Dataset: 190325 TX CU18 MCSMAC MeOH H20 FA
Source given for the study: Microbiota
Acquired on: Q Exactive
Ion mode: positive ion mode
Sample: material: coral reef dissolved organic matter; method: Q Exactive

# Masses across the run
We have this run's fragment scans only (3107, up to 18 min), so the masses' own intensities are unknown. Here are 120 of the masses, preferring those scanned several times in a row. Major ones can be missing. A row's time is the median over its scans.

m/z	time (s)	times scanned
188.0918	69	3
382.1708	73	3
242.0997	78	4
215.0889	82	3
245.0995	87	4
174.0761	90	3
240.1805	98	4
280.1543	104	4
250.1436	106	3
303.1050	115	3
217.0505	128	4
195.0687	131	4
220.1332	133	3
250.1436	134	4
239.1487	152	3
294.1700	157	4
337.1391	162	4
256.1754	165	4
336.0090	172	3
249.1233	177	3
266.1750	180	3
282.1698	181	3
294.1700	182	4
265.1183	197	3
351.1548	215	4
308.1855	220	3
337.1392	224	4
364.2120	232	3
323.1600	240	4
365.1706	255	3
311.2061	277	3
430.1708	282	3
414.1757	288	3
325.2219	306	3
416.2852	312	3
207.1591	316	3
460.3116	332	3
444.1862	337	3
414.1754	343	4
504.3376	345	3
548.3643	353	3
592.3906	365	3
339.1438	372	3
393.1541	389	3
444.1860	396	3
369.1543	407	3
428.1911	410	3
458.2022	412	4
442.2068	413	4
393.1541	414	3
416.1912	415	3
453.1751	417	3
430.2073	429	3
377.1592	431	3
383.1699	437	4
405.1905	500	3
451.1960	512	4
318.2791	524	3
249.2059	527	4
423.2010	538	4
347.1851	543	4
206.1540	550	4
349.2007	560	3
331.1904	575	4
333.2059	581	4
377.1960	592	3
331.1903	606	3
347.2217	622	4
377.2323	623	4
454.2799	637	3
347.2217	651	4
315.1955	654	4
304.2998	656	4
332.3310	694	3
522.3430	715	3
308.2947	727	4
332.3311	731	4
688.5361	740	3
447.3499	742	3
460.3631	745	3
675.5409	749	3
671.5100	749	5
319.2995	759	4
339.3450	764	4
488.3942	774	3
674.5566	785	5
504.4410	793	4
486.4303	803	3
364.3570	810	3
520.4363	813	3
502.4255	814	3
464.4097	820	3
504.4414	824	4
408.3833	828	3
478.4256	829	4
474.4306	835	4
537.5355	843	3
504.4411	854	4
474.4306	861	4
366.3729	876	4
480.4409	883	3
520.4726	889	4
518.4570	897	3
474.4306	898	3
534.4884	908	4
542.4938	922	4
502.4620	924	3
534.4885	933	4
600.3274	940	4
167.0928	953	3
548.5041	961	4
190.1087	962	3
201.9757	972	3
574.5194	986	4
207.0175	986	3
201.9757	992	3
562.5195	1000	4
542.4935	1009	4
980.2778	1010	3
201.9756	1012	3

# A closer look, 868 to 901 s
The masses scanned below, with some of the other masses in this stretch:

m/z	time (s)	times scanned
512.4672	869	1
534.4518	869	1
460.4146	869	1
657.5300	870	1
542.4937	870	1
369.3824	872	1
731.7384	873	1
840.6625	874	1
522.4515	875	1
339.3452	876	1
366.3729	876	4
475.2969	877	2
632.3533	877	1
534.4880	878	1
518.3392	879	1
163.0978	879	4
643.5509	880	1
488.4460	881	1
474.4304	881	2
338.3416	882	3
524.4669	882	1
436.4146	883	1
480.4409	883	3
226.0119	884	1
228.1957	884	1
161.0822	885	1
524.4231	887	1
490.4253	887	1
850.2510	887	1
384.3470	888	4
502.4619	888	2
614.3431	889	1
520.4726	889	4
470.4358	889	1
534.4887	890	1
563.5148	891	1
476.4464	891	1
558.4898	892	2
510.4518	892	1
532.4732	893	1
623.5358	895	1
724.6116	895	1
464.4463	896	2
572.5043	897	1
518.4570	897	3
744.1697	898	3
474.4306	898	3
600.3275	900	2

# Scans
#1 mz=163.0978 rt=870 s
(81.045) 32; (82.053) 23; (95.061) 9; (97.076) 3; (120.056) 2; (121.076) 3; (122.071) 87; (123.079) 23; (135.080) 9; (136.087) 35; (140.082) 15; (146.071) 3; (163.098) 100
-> Ion formula C8H11N4+; adduct and structure open.
Peak formulas, by exact mass:
  m/z 163.098 C8H11N4+ precursor
  m/z 136.087 C7H10N3+ loss of HCN
  m/z 135.080 C7H9N3+•
  m/z 123.079 C6H9N3+•
  m/z 122.071 C6H8N3+ loss of C2H3N
  m/z 95.061 C5H7N2+ loss of C3H4N2
  m/z 81.045 C4H5N2+ loss of C4H6N2

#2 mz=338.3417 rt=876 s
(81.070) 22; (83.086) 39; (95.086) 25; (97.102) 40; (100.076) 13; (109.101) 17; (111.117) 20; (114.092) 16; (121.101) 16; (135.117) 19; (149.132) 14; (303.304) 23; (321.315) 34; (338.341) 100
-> Ion formula C22H44NO+; adduct and structure open. Likely class: Fatty Acyls.
Peak formulas, by exact mass:
  m/z 338.341 C22H44NO+ precursor
  m/z 149.132 C11H17+
  m/z 135.117 C10H15+
  m/z 121.101 C9H13+
  m/z 114.092 C6H12NO+
  m/z 111.117 C8H15+
  m/z 109.101 C8H13+
  m/z 100.076 C5H10NO+
  m/z 97.102 C7H13+
  m/z 95.086 C7H11+
  m/z 83.086 C6H11+
  m/z 81.070 C6H9+

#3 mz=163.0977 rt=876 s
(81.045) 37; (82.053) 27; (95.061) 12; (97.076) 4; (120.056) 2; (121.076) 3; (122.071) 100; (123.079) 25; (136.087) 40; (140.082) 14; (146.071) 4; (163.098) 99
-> Ion formula C8H11N4+; adduct and structure open.
Peak formulas, by exact mass:
  m/z 163.098 C8H11N4+ precursor
  m/z 136.087 C7H10N3+ loss of HCN
  m/z 123.079 C6H9N3+•
  m/z 122.071 C6H8N3+ loss of C2H3N
  m/z 95.061 C5H7N2+ loss of C3H4N2
  m/z 81.045 C4H5N2+ loss of C4H6N2

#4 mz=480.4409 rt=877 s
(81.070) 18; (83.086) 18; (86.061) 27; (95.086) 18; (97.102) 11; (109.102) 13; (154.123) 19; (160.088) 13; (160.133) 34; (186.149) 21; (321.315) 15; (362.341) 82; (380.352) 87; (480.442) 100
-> Tentative composition C30H58NO3+.
Peak formulas, by exact mass:
  m/z 480.442 C30H58NO3+ precursor
  m/z 186.149 C10H20NO2+
  m/z 160.133 C8H18NO2+
  m/z 160.088 C11H12O+•
  m/z 154.123 C9H16NO+
  m/z 109.102 C8H13+
  m/z 97.102 C7H13+
  m/z 95.086 C7H11+
  m/z 86.061 C4H8NO+
  m/z 83.086 C6H11+
  m/z 81.070 C6H9+

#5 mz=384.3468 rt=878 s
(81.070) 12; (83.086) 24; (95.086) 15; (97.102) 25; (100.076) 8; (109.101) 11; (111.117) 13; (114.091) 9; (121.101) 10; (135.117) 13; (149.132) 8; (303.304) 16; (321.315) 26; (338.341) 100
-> Ion formula C23H46NO3+; adduct and structure open.

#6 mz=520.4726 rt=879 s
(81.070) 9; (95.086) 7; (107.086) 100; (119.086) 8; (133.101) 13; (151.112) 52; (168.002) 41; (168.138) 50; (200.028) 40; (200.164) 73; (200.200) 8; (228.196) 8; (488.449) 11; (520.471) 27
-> Ion C33H62NO3+, likely [M+H]+ of C33H61NO3; structure open.
Peak formulas, by exact mass:
  m/z 520.471 C33H62NO3+ precursor
  m/z 488.449 C32H58NO2+ loss of CH4O
  m/z 228.196 C13H26NO2+
  m/z 200.164 C11H22NO2+
  m/z 168.138 C10H18NO+
  m/z 151.112 C10H15O+
  m/z 133.101 C10H13+
  m/z 119.086 C9H11+
  m/z 107.086 C8H11+
  m/z 95.086 C7H11+
  m/z 81.070 C6H9+

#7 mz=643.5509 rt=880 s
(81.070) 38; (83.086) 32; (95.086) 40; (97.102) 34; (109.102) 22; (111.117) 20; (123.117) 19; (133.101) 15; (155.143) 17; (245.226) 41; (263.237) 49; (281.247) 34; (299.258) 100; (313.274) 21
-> Formula C38H74O7 ([M+H]+), rings plus double bonds: 2. No structure assigned.
Peak formulas, by exact mass:
  m/z 313.274 C19H37O3+
  m/z 299.258 C18H35O3+
  m/z 281.247 C18H33O2+
  m/z 263.237 C18H31O+
  m/z 245.226 C18H29+
  m/z 155.143 C10H19O+
  m/z 133.101 C10H13+
  m/z 123.117 C9H15+
  m/z 111.117 C8H15+
  m/z 109.102 C8H13+
  m/z 97.102 C7H13+
  m/z 95.086 C7H11+
  m/z 83.086 C6H11+
  m/z 81.070 C6H9+

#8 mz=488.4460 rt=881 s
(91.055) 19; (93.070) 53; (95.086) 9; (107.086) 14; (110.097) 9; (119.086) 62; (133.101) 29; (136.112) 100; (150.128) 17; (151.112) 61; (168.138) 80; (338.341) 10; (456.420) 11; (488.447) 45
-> Tentative composition C32H58NO2+.
Peak formulas, by exact mass:
  m/z 488.447 C32H58NO2+ precursor
  m/z 456.420 C31H54NO+ loss of CH4O
  m/z 168.138 C10H18NO+
  m/z 151.112 C10H15O+
  m/z 150.128 C10H16N+
  m/z 136.112 C9H14N+
  m/z 133.101 C10H13+
  m/z 119.086 C9H11+
  m/z 110.097 C7H12N+
  m/z 107.086 C8H11+
  m/z 95.086 C7H11+
  m/z 93.070 C7H9+
  m/z 91.055 C7H7+

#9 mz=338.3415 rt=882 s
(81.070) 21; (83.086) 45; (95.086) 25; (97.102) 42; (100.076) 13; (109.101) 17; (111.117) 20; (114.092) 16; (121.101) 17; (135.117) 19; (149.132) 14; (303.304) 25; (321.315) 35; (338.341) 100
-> Ion formula C22H44NO+; adduct and structure open. Likely class: Fatty Acyls.
Peak formulas, by exact mass:
  m/z 338.341 C22H44NO+ precursor
  m/z 149.132 C11H17+
  m/z 135.117 C10H15+
  m/z 121.101 C9H13+
  m/z 114.092 C6H12NO+
  m/z 111.117 C8H15+
  m/z 109.101 C8H13+
  m/z 100.076 C5H10NO+
  m/z 97.102 C7H13+
  m/z 95.086 C7H11+
  m/z 83.086 C6H11+
  m/z 81.070 C6H9+

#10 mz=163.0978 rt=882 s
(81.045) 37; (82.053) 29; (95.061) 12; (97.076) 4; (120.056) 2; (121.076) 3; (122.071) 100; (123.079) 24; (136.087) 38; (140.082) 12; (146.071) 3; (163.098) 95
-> Ion formula C8H11N4+; adduct and structure open.
Peak formulas, by exact mass:
  m/z 163.098 C8H11N4+ precursor
  m/z 136.087 C7H10N3+ loss of HCN
  m/z 123.079 C6H9N3+•
  m/z 122.071 C6H8N3+ loss of C2H3N
  m/z 95.061 C5H7N2+ loss of C3H4N2
  m/z 81.045 C4H5N2+ loss of C4H6N2

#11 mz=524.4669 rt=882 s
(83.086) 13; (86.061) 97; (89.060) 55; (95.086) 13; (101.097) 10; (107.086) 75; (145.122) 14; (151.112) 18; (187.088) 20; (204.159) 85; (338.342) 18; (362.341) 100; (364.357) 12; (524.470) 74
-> Ion formula C32H62NO4+; adduct and structure open. This ion alone may not settle the call.
Peak formulas, by exact mass:
  m/z 524.470 C32H62NO4+ precursor
  m/z 338.342 C22H44NO+
  m/z 204.159 C10H22NO3+
  m/z 151.112 C10H15O+
  m/z 145.122 C8H17O2+
  m/z 107.086 C8H11+
  m/z 101.097 C6H13O+
  m/z 95.086 C7H11+
  m/z 86.061 C4H8NO+
  m/z 83.086 C6H11+

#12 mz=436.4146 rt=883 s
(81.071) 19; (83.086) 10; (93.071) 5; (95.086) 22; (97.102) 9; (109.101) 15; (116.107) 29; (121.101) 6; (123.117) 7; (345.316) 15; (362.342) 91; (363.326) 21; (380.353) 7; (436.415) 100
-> Precursor ion composition C28H54NO2+; no structure assigned.
Peak formulas, by exact mass:
  m/z 436.415 C28H54NO2+ precursor
  m/z 380.353 C24H46NO2+ loss of C4H8
  m/z 363.326 C24H43O2+ loss of C4H11N
  m/z 362.342 C24H44NO+ loss of C4H10O
  m/z 123.117 C9H15+
  m/z 121.101 C9H13+
  m/z 116.107 C6H14NO+
  m/z 109.101 C8H13+
  m/z 97.102 C7H13+
  m/z 95.086 C7H11+
  m/z 93.071 C7H9+
  m/z 83.086 C6H11+
  m/z 81.071 C6H9+

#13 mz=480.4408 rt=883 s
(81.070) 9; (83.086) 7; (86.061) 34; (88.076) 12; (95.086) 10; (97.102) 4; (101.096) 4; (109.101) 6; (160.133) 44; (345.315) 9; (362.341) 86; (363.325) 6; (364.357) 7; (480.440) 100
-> Tentative composition C30H58NO3+.
Peak formulas, by exact mass:
  m/z 480.440 C30H58NO3+ precursor
  m/z 160.133 C8H18NO2+
  m/z 109.101 C8H13+
  m/z 101.096 C6H13O+
  m/z 97.102 C7H13+
  m/z 95.086 C7H11+
  m/z 88.076 C4H10NO+
  m/z 86.061 C4H8NO+
  m/z 83.086 C6H11+
  m/z 81.070 C6H9+

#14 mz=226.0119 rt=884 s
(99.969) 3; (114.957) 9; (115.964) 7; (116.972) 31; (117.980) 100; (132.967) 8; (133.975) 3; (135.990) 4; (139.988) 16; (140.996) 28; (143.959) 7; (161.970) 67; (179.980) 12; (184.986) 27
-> Likely inorganic or metal-containing ion.

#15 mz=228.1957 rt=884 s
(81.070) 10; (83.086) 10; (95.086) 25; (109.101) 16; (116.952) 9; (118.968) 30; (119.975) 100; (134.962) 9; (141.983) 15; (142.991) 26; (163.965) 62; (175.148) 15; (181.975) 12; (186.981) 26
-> Tentative composition C13H26NO2+. Much of the strong signal is not assigned to this ion.

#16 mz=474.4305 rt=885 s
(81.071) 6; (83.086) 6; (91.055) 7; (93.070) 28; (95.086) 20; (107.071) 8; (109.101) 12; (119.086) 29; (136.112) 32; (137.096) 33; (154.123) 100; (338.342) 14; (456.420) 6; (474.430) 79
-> Tentative composition C31H56NO2+.
Peak formulas, by exact mass:
  m/z 474.430 C31H56NO2+ precursor
  m/z 456.420 C31H54NO+ loss of H2O
  m/z 338.342 C22H44NO+
  m/z 154.123 C9H16NO+
  m/z 137.096 C9H13O+
  m/z 136.112 C9H14N+
  m/z 119.086 C9H11+
  m/z 109.101 C8H13+
  m/z 95.086 C7H11+
  m/z 93.070 C7H9+
  m/z 91.055 C7H7+
  m/z 83.086 C6H11+
  m/z 81.071 C6H9+

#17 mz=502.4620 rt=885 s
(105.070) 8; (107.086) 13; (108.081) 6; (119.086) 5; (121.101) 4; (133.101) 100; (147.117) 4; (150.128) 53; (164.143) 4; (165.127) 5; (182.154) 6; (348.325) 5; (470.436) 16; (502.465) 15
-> Comes out with scan 6, and the two masses fit one molecule, C33H61NO3, as [M+H]+ there and [M+H-H2O]+ here. The ion is then C33H60NO2+.
Peak formulas, by exact mass:
  m/z 502.465 C33H60NO2+ precursor
  m/z 470.436 C32H56NO+ loss of CH4O
  m/z 182.154 C11H20NO+
  m/z 165.127 C11H17O+
  m/z 164.143 C11H18N+
  m/z 150.128 C10H16N+
  m/z 133.101 C10H13+
  m/z 119.086 C9H11+
  m/z 108.081 C7H10N+
  m/z 107.086 C8H11+
  m/z 105.070 C8H9+

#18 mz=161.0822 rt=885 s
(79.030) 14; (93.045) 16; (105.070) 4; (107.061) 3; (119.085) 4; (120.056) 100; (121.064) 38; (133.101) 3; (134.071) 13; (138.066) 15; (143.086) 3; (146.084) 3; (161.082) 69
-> Ion formula C8H9N4+; adduct and structure open.
Peak formulas, by exact mass:
  m/z 161.082 C8H9N4+ precursor
  m/z 134.071 C7H8N3+ loss of HCN
  m/z 121.064 C6H7N3+•
  m/z 120.056 C6H6N3+ loss of C2H3N
  m/z 93.045 C5H5N2+ loss of C3H4N2
  m/z 79.030 C4H3N2+ loss of C4H6N2

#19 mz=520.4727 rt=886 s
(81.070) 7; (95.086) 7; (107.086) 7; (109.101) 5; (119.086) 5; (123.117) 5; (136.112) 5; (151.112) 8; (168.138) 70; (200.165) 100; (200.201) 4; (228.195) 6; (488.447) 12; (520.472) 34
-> Tentative composition C33H62NO3+.
Peak formulas, by exact mass:
  m/z 520.472 C33H62NO3+ precursor
  m/z 488.447 C32H58NO2+ loss of CH4O
  m/z 228.195 C13H26NO2+
  m/z 200.201 C12H26NO+
  m/z 200.165 C11H22NO2+
  m/z 168.138 C10H18NO+
  m/z 151.112 C10H15O+
  m/z 136.112 C9H14N+
  m/z 123.117 C9H15+
  m/z 119.086 C9H11+
  m/z 109.101 C8H13+
  m/z 107.086 C8H11+
  m/z 95.086 C7H11+
  m/z 81.070 C6H9+

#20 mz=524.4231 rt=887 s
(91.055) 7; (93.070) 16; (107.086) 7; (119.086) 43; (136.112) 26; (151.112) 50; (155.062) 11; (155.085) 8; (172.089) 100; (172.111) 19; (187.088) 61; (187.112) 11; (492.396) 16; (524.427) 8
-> Small ions: 151.112 C10H15O+, 136.112 C9H14N+, 119.086 C9H11+, 107.086 C8H11+, 93.070 C7H9+, 91.055 C7H7+. Formula: undetermined. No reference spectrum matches.

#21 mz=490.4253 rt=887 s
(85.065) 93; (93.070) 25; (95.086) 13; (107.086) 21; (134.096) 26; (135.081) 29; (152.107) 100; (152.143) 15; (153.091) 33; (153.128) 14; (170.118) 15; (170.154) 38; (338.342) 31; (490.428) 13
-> C31H56NO3+ fits the precursor's mass; [M+H]+ of C31H55NO3. Structure not assigned.
Peak formulas, by exact mass:
  m/z 490.428 C31H56NO3+ precursor
  m/z 338.342 C22H44NO+
  m/z 170.154 C10H20NO+
  m/z 170.118 C9H16NO2+
  m/z 153.128 C10H17O+
  m/z 153.091 C9H13O2+
  m/z 152.143 C10H18N+
  m/z 152.107 C9H14NO+
  m/z 135.081 C9H11O+
  m/z 134.096 C9H12N+
  m/z 107.086 C8H11+
  m/z 95.086 C7H11+
  m/z 93.070 C7H9+
  m/z 85.065 C5H9O+

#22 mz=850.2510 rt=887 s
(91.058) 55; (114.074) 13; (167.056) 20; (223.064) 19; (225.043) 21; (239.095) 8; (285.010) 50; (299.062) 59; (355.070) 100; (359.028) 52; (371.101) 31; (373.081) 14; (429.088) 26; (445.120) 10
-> Likely siloxane background ion.

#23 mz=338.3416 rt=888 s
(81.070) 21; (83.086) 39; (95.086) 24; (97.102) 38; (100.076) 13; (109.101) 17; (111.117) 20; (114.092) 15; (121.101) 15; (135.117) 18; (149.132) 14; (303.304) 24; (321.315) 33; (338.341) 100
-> Ion formula C22H44NO+; adduct and structure open. Likely class: Fatty Acyls.
Peak formulas, by exact mass:
  m/z 338.341 C22H44NO+ precursor
  m/z 149.132 C11H17+
  m/z 135.117 C10H15+
  m/z 121.101 C9H13+
  m/z 114.092 C6H12NO+
  m/z 111.117 C8H15+
  m/z 109.101 C8H13+
  m/z 100.076 C5H10NO+
  m/z 97.102 C7H13+
  m/z 95.086 C7H11+
  m/z 83.086 C6H11+
  m/z 81.070 C6H9+

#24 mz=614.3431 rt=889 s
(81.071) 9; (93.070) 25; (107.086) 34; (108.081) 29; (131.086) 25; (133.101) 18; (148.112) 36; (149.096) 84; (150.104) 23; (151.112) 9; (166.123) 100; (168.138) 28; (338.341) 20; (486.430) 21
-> Small ions: 168.138 C10H18NO+, 166.123 C10H16NO+, 151.112 C10H15O+, 149.096 C10H13O+, 148.112 C10H14N+, 133.101 C10H13+, 131.086 C10H11+, 108.081 C7H10N+, 107.086 C8H11+, 93.070 C7H9+. Tentative formulas, best first: C33H48N3O8+, score 0.27. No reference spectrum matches.

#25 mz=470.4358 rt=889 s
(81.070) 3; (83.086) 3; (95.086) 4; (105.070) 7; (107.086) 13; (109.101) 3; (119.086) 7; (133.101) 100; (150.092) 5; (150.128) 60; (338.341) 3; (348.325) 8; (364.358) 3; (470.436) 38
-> Tentative composition C32H56NO+.
Peak formulas, by exact mass:
  m/z 470.436 C32H56NO+ precursor
  m/z 150.128 C10H16N+
  m/z 150.092 C9H12NO+
  m/z 133.101 C10H13+
  m/z 119.086 C9H11+
  m/z 107.086 C8H11+
  m/z 105.070 C8H9+

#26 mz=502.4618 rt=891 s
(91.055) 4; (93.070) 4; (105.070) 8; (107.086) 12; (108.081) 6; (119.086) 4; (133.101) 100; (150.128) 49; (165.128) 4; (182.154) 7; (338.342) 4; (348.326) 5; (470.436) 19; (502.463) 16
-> Appears at about the same time as scan 6, and the two masses fit one molecule, C33H61NO3, as [M+H]+ there and [M+H-H2O]+ here. The ion is then C33H60NO2+.
Peak formulas, by exact mass:
  m/z 502.463 C33H60NO2+ precursor
  m/z 470.436 C32H56NO+ loss of CH4O
  m/z 348.326 C23H42NO+
  m/z 182.154 C11H20NO+
  m/z 165.128 C11H17O+
  m/z 150.128 C10H16N+
  m/z 133.101 C10H13+
  m/z 119.086 C9H11+
  m/z 108.081 C7H10N+
  m/z 107.086 C8H11+
  m/z 105.070 C8H9+

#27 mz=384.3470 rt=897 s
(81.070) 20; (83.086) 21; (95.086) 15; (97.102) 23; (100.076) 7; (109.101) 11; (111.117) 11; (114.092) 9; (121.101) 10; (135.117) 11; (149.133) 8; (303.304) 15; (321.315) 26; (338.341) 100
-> Ion C23H46NO3+, likely [M+H]+ of C23H45NO3; structure open.
Structure candidates for C23H45NO3 [M+H]+, most likely first:
  23-amino-23-oxotricosanoic acid, NC(=O)CCCCCCCCCCCCCCCCCCCCCC(=O)O, p=14%
  not listed, p=86%
Peak formulas, by exact mass:
  m/z 338.341 C22H44NO+ loss of CH2O2
  m/z 321.315 C22H41O+ loss of CH5NO2
  m/z 303.304 C22H39+
  m/z 149.133 C11H17+
  m/z 135.117 C10H15+
  m/z 121.101 C9H13+
  m/z 114.092 C6H12NO+
  m/z 111.117 C8H15+
  m/z 109.101 C8H13+
  m/z 100.076 C5H10NO+
  m/z 97.102 C7H13+
  m/z 95.086 C7H11+
  m/z 83.086 C6H11+
  m/z 81.070 C6H9+

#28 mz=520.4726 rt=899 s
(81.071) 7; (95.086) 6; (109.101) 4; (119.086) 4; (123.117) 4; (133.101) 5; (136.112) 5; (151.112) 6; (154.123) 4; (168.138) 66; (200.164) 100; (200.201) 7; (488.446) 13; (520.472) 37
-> Ion C33H62NO3+, likely [M+H]+ of C33H61NO3; structure open.
Peak formulas, by exact mass:
  m/z 520.472 C33H62NO3+ precursor
  m/z 488.446 C32H58NO2+ loss of CH4O
  m/z 200.201 C12H26NO+
  m/z 200.164 C11H22NO2+
  m/z 168.138 C10H18NO+
  m/z 151.112 C10H15O+
  m/z 136.112 C9H14N+
  m/z 133.101 C10H13+
  m/z 123.117 C9H15+
  m/z 119.086 C9H11+
  m/z 95.086 C7H11+
  m/z 81.071 C6H9+

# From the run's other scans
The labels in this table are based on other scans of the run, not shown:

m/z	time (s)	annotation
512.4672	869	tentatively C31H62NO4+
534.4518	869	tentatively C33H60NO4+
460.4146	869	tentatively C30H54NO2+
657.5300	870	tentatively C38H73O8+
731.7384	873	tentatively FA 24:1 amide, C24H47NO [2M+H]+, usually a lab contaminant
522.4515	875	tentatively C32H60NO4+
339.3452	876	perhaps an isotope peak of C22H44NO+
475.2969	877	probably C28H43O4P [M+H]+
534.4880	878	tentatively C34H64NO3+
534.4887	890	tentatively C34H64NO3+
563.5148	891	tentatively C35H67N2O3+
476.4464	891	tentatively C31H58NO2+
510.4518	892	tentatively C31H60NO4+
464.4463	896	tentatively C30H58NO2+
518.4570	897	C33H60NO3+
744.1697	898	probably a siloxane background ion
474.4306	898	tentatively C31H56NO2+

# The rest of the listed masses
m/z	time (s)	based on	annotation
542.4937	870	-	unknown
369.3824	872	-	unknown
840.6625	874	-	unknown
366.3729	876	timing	probably [M+H]+ of the molecule that gives 731.7384 (tentatively FA 24:1 amide), usually a lab contaminant
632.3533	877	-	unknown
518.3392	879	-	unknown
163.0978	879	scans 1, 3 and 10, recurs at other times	C8H11N4+ (perhaps background, or a peak's tail)
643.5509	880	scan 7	probably C38H74O7 [M+H]+
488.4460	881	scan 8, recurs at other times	tentatively C32H58NO2+ (perhaps background, or a peak's tail)
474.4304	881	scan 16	tentatively C31H56NO2+
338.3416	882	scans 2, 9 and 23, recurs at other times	C22H44NO+ (perhaps background, or a peak's tail)
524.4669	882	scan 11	probably C32H62NO4+
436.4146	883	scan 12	C28H54NO2+
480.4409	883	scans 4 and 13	tentatively C30H58NO3+
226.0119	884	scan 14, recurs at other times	probably an inorganic or metal-containing ion (perhaps background, or a peak's tail)
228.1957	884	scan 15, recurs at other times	tentatively C13H26NO2+ (the spectrum may be mixed) (perhaps background, or a peak's tail)
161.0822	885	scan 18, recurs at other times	C8H9N4+ (perhaps background, or a peak's tail)
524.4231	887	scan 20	unknown
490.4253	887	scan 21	probably C31H55NO3 [M+H]+
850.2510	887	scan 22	probably a siloxane background ion
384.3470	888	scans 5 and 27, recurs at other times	probably C23H45NO3 [M+H]+ (perhaps background, or a peak's tail)
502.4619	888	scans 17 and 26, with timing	probably [M+H-H2O]+ of the molecule that gives 520.4726 (C33H61NO3)
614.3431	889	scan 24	unknown
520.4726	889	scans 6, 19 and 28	probably C33H61NO3 [M+H]+
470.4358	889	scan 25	tentatively C32H56NO+
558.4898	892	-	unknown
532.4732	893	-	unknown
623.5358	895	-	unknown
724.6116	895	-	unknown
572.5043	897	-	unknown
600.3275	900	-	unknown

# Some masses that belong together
- At 873 s, 2 masses probably come from one molecule, tentatively FA 24:1 amide (C24H47NO), usually a lab contaminant: 731.7384 [2M+H]+ and 366.3729 [M+H]+.
- At 889 s, 2 masses probably come from one molecule, C33H61NO3: 520.4726 [M+H]+ and 502.4619 [M+H-H2O]+.